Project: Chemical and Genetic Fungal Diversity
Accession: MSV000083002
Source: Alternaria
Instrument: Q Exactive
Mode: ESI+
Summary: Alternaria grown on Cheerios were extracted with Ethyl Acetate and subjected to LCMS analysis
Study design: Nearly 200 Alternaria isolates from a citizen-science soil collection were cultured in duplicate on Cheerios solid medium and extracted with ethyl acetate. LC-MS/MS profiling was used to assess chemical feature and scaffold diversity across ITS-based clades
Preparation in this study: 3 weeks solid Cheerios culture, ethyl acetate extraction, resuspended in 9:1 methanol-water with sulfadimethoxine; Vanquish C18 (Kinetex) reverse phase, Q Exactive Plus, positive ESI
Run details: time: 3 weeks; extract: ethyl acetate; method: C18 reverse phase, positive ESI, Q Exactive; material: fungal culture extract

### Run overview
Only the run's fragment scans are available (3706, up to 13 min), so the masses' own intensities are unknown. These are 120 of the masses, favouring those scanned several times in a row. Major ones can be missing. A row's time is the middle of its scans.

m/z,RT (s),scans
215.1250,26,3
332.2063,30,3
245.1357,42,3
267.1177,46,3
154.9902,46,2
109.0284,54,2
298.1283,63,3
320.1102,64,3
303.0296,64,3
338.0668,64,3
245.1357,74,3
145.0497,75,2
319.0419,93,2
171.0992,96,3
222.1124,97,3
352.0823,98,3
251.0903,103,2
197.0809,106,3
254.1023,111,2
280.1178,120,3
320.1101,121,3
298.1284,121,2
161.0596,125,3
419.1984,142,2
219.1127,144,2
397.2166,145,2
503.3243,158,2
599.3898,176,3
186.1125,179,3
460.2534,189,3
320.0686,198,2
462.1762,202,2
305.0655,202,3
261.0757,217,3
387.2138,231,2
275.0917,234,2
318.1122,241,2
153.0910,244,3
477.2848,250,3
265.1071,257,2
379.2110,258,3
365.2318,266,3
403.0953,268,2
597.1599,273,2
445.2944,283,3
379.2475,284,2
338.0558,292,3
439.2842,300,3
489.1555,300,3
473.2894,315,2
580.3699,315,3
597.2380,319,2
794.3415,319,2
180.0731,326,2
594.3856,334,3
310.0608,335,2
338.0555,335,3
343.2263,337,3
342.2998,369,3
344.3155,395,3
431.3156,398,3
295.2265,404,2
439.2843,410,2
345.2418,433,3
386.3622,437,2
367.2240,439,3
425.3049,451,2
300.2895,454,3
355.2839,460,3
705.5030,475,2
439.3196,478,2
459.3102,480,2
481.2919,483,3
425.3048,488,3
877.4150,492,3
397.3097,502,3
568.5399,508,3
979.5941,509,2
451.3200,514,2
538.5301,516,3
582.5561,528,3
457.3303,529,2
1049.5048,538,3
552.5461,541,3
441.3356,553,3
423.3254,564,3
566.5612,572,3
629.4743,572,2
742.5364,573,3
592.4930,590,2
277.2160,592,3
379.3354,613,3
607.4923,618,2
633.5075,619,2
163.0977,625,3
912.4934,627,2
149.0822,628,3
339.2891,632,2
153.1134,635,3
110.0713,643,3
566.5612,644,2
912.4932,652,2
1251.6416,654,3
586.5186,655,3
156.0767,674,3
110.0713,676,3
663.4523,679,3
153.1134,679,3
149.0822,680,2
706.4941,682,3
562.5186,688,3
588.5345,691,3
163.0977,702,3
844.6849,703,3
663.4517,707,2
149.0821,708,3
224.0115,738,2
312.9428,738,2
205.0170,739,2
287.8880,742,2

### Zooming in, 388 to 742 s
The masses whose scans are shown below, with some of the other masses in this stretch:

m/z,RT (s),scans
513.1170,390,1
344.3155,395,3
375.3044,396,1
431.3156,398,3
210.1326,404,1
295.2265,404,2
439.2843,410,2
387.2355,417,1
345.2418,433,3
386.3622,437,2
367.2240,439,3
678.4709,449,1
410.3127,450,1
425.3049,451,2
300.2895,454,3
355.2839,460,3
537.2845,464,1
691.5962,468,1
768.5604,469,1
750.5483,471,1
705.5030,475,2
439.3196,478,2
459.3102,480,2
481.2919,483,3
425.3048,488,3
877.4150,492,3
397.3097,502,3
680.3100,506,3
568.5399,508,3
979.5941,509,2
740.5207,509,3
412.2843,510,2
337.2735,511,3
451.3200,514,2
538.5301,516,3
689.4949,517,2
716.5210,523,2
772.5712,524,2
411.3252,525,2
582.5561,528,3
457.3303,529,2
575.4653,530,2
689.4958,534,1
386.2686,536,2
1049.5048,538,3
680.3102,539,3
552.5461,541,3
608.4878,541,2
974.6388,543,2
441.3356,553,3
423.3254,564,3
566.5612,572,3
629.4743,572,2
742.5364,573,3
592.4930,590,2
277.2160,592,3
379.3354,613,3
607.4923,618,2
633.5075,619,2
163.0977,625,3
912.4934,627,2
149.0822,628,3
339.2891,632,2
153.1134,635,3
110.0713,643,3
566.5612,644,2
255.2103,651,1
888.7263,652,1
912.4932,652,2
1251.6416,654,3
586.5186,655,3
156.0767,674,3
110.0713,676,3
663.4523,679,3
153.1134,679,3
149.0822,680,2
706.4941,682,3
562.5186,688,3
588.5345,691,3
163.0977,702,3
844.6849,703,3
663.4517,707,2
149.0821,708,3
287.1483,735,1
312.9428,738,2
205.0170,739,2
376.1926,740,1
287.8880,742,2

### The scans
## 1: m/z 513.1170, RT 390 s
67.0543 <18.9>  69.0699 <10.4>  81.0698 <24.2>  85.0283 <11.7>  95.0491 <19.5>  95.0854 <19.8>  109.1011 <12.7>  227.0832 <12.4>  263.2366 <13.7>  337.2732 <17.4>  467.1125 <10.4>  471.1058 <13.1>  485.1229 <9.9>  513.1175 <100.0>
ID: C29H21O9+; most likely C29H20O9 as [M+H]+. No structure assigned. A better scan would help confirm this.
Annotated peaks:
  67.0543 = C5H7+
  69.0699 = C5H9+
  81.0698 = C6H9+
  85.0283 = C4H5O2+
  95.0491 = C6H7O+
  467.1125 = C28H19O7+ (CH2O2 lost)
  471.1058 = C27H19O8+ (C2H2O lost)
  485.1229 = C28H21O8+ (CO lost)
  513.1175 = C29H21O9+ (precursor)

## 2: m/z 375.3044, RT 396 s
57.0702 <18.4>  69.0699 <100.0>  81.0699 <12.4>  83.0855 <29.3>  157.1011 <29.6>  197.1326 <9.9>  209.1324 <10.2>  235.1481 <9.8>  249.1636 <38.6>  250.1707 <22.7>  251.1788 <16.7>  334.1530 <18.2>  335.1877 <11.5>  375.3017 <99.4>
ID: Ranked ion formulas (unconfirmed): C28H39+, score 0.84. Under C28H39+: peaks explained: 251.1788 C19H23+, 249.1636 C19H21+, 235.1481 C18H19+, 209.1324 C16H17+, 197.1326 C15H17+, 157.1011 C12H13+, 83.0855 C6H11+, 81.0699 C6H9+, 69.0699 C5H9+, 57.0702 C4H9+.

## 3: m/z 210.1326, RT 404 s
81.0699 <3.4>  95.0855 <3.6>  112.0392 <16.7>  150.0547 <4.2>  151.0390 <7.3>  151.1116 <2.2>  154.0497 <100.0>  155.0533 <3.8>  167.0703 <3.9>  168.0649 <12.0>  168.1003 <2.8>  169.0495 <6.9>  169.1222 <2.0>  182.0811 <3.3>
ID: Not annotated.

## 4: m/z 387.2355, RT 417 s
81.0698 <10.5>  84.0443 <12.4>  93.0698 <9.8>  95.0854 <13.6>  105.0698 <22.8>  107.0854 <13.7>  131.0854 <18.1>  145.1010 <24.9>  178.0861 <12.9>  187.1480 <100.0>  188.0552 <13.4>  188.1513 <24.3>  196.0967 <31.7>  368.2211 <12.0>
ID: Best ion formula, uncertain: C23H32NO4+. What was isolated is the M+1 isotope of that ion.

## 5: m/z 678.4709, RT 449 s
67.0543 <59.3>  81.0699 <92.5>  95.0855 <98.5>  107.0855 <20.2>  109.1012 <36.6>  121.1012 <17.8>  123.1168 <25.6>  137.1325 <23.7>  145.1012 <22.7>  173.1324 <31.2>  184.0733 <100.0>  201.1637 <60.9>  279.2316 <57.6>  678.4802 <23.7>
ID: Small ions: 173.1324 C13H17+, 145.1012 C11H13+, 137.1325 C10H17+, 123.1168 C9H15+, 109.1012 C8H13+, 107.0855 C8H11+, 95.0855 C7H11+, 81.0699 C6H9+, 67.0543 C5H7+. Ranked ion formulas (unconfirmed): C35H69NO9P+, score 0.43; C42H64NO6+, score 0.14.

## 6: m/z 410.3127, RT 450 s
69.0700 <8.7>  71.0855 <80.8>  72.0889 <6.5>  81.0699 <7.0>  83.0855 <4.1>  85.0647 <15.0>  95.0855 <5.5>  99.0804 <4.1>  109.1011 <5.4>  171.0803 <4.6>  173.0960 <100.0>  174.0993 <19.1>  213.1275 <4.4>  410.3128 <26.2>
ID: The ion is C28H41O2+. What was isolated is the M+1 isotope of that ion.

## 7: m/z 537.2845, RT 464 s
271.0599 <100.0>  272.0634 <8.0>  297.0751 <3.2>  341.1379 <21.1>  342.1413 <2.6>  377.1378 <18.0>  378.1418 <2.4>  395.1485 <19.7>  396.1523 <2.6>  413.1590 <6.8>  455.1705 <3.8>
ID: Ranked ion formulas (unconfirmed): C32H41O7+, score 0.82. Under C32H41O7+: assigned ions: 413.1590 C23H25O7+, 395.1485 C23H23O6+, 377.1378 C23H21O5+, 341.1379 C20H21O5+, 271.0599 C15H11O5+.

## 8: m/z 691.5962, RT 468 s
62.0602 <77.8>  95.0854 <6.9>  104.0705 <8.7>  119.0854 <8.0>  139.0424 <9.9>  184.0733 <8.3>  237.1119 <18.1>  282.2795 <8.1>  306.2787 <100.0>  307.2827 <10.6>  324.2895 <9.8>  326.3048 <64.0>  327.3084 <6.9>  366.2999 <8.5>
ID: Small ions: 119.0854 C9H11+, 104.0705 C4H10NO2+, 95.0854 C7H11+, 62.0602 C2H8NO+. Ranked ion formulas (unconfirmed): C42H79N2O5+, score 0.17.

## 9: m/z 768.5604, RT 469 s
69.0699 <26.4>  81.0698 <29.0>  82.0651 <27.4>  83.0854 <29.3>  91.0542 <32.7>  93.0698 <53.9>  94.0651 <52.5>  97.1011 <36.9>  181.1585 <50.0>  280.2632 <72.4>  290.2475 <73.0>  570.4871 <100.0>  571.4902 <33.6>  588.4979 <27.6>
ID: Neutral losses: C6H12O6 to 588.4979. Small ions: 97.1011 C7H13+, 94.0651 C6H8N+, 93.0698 C7H9+, 91.0542 C7H7+, 83.0854 C6H11+, 82.0651 C5H8N+, 81.0698 C6H9+, 69.0699 C5H9+.

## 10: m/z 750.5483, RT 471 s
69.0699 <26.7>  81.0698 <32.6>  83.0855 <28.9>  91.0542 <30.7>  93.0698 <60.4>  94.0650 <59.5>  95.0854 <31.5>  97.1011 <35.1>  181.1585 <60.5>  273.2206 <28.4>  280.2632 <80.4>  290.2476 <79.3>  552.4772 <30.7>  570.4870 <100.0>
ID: Neutral losses: C6H12O6 to 570.4870. Small ions: 97.1011 C7H13+, 95.0854 C7H11+, 94.0650 C6H8N+, 93.0698 C7H9+, 91.0542 C7H7+, 83.0855 C6H11+, 81.0698 C6H9+, 69.0699 C5H9+. Ranked ion formulas (unconfirmed): C43H76NO9+, score 0.17.

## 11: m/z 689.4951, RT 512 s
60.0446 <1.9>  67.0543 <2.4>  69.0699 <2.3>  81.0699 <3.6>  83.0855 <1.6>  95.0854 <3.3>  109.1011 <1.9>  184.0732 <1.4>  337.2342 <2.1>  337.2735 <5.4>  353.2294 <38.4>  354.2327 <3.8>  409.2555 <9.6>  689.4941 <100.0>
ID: Small ions: 95.0854 C7H11+, 81.0699 C6H9+, 69.0699 C5H9+, 67.0543 C5H7+. Ranked ion formulas (unconfirmed): C39H70NaO8+, score 0.29.

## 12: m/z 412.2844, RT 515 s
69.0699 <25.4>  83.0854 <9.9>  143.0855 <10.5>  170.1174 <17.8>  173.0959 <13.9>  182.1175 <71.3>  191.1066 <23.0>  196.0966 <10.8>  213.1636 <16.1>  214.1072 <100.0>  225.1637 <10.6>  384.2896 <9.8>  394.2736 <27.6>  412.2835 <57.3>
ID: C26H38NO3+; most likely C26H37NO3 as [M+H]+. No structure assigned.
Annotated peaks:
  69.0699 = C5H9+
  83.0854 = C6H11+
  143.0855 = C11H11+
  170.1174 = C9H16NO2+
  173.0959 = C12H13O+
  182.1175 = C10H16NO2+
  191.1066 = C12H15O2+
  196.0966 = C10H14NO3+
  213.1636 = C16H21+
  225.1637 = C17H21+
  384.2896 = C25H38NO2+ (CO lost)
  394.2736 = C26H36NO2+ (H2O lost)
  412.2835 = C26H38NO3+ (precursor)

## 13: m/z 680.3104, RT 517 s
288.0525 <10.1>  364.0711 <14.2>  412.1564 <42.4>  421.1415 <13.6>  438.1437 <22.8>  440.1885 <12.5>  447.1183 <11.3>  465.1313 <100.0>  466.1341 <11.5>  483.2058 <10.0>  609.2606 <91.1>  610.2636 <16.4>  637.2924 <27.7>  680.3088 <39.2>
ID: Not annotated.

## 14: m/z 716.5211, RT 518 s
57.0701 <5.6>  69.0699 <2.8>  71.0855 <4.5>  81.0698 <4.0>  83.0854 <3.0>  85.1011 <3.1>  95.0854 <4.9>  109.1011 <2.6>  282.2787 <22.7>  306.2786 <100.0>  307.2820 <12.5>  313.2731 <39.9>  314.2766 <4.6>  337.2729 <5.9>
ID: Tentatively LNAPE 16:0/N-18:2, CCCCCC=CCC=CCCCCCCCC(=O)NCCOP(=O)(O)OCC(O)COC(=O)CCCCCCCCCCCCCCC or a related isomer (C39H74NO8P, [M+H]+).
Annotated peaks:
  57.0701 = C4H9+
  71.0855 = C5H11+
  81.0698 = C6H9+
  95.0854 = C7H11+
  282.2787 = C18H36NO+
  306.2786 = C20H36NO+
  313.2731 = C19H37O3+
  337.2729 = C21H37O3+

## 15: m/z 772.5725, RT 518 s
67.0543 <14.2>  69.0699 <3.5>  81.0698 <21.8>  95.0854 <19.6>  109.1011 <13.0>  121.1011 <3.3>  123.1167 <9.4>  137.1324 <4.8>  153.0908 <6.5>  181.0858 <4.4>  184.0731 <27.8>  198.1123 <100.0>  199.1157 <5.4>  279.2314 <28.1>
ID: Small ions: 123.1167 C9H15+, 109.1011 C8H13+, 95.0854 C7H11+, 81.0698 C6H9+, 67.0543 C5H7+.

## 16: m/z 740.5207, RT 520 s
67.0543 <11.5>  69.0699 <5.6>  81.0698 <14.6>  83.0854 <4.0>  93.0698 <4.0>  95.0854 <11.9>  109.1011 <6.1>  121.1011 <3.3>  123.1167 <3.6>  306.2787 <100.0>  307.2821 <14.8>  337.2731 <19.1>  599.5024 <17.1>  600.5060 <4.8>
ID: C41H75NO8P+; most likely C41H74NO8P as [M+H]+. No structure assigned.
Annotated peaks:
  67.0543 = C5H7+
  69.0699 = C5H9+
  81.0698 = C6H9+
  83.0854 = C6H11+
  95.0854 = C7H11+
  109.1011 = C8H13+
  306.2787 = C20H36NO+
  337.2731 = C21H37O3+
  599.5024 = C39H67O4+

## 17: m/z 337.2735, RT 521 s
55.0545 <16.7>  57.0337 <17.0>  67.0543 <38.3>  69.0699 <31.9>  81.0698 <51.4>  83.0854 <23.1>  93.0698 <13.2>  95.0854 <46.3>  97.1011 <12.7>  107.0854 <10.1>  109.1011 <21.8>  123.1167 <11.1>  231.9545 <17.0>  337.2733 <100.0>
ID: A weak lead: MG 18:2, C21H38O4, [M+H-H2O]+.
Annotated peaks:
  55.0545 = C4H7+
  57.0337 = C3H5O+
  67.0543 = C5H7+
  69.0699 = C5H9+
  81.0698 = C6H9+
  83.0854 = C6H11+
  93.0698 = C7H9+
  95.0854 = C7H11+
  97.1011 = C7H13+
  107.0854 = C8H11+
  109.1011 = C8H13+
  123.1167 = C9H15+
  337.2733 = C21H37O3+ (precursor)

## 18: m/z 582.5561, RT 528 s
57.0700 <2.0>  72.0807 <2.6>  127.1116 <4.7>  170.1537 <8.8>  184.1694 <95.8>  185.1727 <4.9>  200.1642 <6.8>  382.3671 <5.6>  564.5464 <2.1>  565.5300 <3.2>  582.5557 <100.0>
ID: Best ion formula, uncertain: C35H72N3O3+. A better scan would help confirm this.
Annotated peaks:
  127.1116 = C8H15O+
  170.1537 = C10H20NO+
  184.1694 = C11H22NO+
  200.1642 = C11H22NO2+
  382.3671 = C24H48NO2+
  582.5557 = C35H72N3O3+ (precursor)

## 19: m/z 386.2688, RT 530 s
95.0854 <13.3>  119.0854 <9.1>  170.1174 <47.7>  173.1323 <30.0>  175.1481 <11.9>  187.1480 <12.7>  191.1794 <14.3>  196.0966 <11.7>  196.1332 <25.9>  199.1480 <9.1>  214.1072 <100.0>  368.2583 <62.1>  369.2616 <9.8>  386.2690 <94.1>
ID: C24H36NO3+; most likely C24H35NO3 as [M+H]+. No structure assigned.
Annotated peaks:
  95.0854 = C7H11+
  119.0854 = C9H11+
  170.1174 = C9H16NO2+
  173.1323 = C13H17+
  175.1481 = C13H19+
  187.1480 = C14H19+
  191.1794 = C14H23+
  196.0966 = C10H14NO3+
  196.1332 = C11H18NO2+
  199.1480 = C15H19+
  368.2583 = C24H34NO2+ (H2O lost)
  386.2690 = C24H36NO3+ (precursor)

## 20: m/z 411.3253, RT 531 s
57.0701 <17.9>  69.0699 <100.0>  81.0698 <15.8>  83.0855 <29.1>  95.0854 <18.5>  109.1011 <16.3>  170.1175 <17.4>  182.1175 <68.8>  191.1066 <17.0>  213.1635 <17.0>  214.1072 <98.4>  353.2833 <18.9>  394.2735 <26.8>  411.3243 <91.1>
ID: The ion is C28H43O2+. A better scan would help confirm this.
Annotated peaks:
  57.0701 = C4H9+
  69.0699 = C5H9+
  81.0698 = C6H9+
  83.0855 = C6H11+
  95.0854 = C7H11+
  109.1011 = C8H13+
  191.1066 = C12H15O2+
  213.1635 = C16H21+
  353.2833 = C25H37O+ (C3H6O lost)
  411.3243 = C28H43O2+ (precursor)

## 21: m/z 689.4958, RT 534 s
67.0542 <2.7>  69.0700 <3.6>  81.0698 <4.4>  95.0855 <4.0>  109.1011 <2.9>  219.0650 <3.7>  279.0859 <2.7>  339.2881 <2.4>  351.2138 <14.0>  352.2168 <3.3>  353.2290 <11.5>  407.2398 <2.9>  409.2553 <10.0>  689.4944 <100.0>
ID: Best ion formula, uncertain: C39H70NaO8+. Another ion of the same compound would help confirm this.
Annotated peaks:
  67.0542 = C5H7+
  69.0700 = C5H9+
  81.0698 = C6H9+
  95.0855 = C7H11+
  109.1011 = C8H13+
  219.0650 = C12H11O4+
  279.0859 = C14H15O6+
  339.2881 = C21H39O3+
  351.2138 = C18H32NaO5+
  353.2290 = C18H34NaO5+
  407.2398 = C21H36NaO6+
  409.2553 = C21H38NaO6+
  689.4944 = C39H70NaO8+ (precursor)

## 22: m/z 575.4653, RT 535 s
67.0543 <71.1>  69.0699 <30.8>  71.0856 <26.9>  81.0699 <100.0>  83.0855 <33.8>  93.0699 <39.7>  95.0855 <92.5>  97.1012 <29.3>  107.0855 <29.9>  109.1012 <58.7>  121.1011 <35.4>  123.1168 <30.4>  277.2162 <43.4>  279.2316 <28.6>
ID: Best ion formula, uncertain: C36H63O5+.
Annotated peaks:
  67.0543 = C5H7+
  69.0699 = C5H9+
  71.0856 = C5H11+
  81.0699 = C6H9+
  83.0855 = C6H11+
  93.0699 = C7H9+
  95.0855 = C7H11+
  97.1012 = C7H13+
  107.0855 = C8H11+
  109.1012 = C8H13+
  123.1168 = C9H15+
  277.2162 = C18H29O2+
  279.2316 = C18H31O2+

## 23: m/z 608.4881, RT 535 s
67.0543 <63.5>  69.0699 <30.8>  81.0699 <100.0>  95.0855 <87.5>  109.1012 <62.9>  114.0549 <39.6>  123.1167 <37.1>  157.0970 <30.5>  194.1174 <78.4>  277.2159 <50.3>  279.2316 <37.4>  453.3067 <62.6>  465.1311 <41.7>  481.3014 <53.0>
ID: Ranked ion formulas (unconfirmed): C36H66NO6+, score 0.68. Under C36H66NO6+: assigned ions: 279.2316 C18H31O2+, 277.2159 C18H29O2+, 194.1174 C11H16NO2+, 123.1167 C9H15+, 109.1012 C8H13+, 95.0855 C7H11+, 81.0699 C6H9+, 69.0699 C5H9+, 67.0543 C5H7+.

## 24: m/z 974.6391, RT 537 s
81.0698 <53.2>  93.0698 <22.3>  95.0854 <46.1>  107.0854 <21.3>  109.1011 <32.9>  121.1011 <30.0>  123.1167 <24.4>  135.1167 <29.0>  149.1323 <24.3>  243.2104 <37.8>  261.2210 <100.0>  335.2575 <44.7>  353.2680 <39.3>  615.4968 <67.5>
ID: Small ions: 149.1323 C11H17+, 135.1167 C10H15+, 123.1167 C9H15+, 109.1011 C8H13+, 107.0854 C8H11+, 95.0854 C7H11+, 93.0698 C7H9+, 81.0698 C6H9+.

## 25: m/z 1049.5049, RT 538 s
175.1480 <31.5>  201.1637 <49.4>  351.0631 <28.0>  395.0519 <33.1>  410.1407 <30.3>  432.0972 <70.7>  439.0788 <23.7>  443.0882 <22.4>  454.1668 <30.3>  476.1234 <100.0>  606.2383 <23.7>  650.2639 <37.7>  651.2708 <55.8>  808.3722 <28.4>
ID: Unknown.

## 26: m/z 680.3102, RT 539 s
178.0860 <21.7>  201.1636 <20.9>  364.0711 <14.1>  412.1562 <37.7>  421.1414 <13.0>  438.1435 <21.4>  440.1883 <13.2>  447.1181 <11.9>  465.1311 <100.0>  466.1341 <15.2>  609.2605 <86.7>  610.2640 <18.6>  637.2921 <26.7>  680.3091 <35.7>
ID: No confident match or formula.

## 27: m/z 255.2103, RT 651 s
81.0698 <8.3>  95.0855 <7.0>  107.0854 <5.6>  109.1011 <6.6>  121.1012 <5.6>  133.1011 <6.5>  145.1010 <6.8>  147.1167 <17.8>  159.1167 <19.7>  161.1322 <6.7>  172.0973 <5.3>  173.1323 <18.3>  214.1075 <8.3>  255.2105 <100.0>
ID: Small ions: 173.1323 C13H17+, 161.1322 C12H17+, 159.1167 C12H15+, 147.1167 C11H15+, 145.1010 C11H13+, 133.1011 C10H13+, 109.1011 C8H13+, 107.0854 C8H11+, 95.0855 C7H11+, 81.0698 C6H9+.

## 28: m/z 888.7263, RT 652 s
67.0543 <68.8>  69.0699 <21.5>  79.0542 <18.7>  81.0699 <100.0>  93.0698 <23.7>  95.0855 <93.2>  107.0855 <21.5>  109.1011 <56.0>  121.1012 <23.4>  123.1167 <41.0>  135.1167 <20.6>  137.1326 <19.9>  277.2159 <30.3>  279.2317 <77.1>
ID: Small ions: 137.1326 C10H17+, 135.1167 C10H15+, 123.1167 C9H15+, 109.1011 C8H13+, 107.0855 C8H11+, 95.0855 C7H11+, 93.0698 C7H9+, 81.0699 C6H9+, 79.0542 C6H7+, 69.0699 C5H9+, 67.0543 C5H7+.

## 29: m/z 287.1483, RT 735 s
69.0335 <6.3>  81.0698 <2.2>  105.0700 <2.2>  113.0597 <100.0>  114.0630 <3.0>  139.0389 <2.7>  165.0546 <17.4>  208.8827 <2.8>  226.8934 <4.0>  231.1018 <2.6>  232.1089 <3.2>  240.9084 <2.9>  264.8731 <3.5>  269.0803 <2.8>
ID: Tentatively C=C(C)C(=O)OCCOCCOCCOC(=O)C(=C)C (C14H22O6, [M+H]+).
Annotated peaks:
  69.0335 = C4H5O+
  113.0597 = C6H9O2+
Structure candidates for C14H22O6 [M+H]+, most likely first:
  C=C(C)C(=O)OCCOCCOCCOC(=O)C(=C)C, p=0.68
  not listed, p=0.32

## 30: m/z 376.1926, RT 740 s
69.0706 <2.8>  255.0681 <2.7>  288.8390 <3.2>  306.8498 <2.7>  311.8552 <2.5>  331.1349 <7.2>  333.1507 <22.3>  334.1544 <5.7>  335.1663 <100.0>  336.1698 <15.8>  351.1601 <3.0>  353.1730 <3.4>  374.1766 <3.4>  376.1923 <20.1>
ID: Ranked ion formulas (unconfirmed): C21H30NO3S+, score 0.10.

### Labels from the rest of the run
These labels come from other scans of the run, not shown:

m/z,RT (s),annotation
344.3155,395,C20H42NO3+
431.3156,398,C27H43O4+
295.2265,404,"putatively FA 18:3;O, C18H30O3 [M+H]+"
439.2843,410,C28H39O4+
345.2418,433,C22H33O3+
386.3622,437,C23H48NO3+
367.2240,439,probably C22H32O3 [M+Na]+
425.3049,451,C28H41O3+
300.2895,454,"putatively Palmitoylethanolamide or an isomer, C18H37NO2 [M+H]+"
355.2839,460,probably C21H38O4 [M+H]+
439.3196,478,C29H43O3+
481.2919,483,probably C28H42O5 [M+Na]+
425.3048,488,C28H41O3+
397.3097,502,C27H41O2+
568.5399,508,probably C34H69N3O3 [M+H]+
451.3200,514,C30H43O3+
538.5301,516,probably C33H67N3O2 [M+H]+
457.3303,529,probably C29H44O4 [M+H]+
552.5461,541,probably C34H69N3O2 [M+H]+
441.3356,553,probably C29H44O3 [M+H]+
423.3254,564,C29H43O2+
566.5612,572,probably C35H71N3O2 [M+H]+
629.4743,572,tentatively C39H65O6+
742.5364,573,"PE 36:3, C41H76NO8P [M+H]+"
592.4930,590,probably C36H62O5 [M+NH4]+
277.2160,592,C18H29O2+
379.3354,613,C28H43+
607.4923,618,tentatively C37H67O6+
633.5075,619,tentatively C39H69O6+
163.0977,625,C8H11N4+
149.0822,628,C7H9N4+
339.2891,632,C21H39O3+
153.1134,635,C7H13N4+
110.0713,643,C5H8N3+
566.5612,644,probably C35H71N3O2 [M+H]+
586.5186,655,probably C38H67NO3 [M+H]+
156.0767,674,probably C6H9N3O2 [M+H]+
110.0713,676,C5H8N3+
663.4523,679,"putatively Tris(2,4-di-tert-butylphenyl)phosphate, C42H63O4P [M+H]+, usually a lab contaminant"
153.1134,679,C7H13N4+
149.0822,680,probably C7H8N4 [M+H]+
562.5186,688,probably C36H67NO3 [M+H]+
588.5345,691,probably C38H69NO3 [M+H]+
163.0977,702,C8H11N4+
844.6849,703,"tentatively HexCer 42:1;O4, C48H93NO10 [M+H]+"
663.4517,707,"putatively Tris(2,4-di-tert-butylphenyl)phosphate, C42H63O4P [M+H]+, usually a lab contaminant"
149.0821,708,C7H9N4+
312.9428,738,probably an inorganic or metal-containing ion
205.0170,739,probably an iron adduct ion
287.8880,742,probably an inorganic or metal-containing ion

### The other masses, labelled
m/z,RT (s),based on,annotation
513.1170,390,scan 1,probably C29H20O9 [M+H]+
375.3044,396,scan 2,unknown
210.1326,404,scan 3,unknown
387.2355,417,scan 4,perhaps an isotope peak of C23H32NO4+
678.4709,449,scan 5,unknown
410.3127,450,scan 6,perhaps an isotope peak of C28H41O2+
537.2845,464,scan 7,unknown
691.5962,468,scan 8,unknown
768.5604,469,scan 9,unknown
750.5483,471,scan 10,unknown
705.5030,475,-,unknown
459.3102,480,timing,probably [M+H]+ of the molecule that gives 481.2919 (C28H42O5)
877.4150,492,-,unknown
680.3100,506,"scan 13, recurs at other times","unknown (perhaps background, or a peak's tail)"
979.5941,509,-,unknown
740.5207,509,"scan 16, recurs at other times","probably C41H74NO8P [M+H]+ (perhaps background, or a peak's tail)"
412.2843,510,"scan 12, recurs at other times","probably C26H37NO3 [M+H]+ (perhaps background, or a peak's tail)"
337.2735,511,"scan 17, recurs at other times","tentatively MG 18:2, C21H38O4 [M+H-H2O]+ (perhaps background, or a peak's tail)"
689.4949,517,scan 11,unknown
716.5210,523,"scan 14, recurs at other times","tentatively LNAPE 16:0/N-18:2 or an isomer, C39H74NO8P [M+H]+ (perhaps background, or a peak's tail)"
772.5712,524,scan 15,unknown
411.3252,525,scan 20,probably C28H43O2+
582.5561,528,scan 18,tentatively C35H72N3O3+
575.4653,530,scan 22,tentatively C36H63O5+
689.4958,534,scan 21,tentatively C39H70NaO8+
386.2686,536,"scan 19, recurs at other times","probably C24H35NO3 [M+H]+ (perhaps background, or a peak's tail)"
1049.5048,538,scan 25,unknown
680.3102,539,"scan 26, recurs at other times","unknown (perhaps background, or a peak's tail)"
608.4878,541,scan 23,unknown
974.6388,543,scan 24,unknown
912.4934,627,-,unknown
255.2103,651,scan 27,unknown
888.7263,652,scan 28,unknown
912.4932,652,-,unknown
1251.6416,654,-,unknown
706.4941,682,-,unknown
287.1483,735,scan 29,"tentatively C=C(C)C(=O)OCCOCCOCCOC(=O)C(=C)C, C14H22O6 [M+H]+, usually a lab contaminant"
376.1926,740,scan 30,unknown

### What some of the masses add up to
- At 483 s, 2 masses probably come from one molecule, C28H42O5: 481.2919 [M+Na]+ and 459.3102 [M+H]+.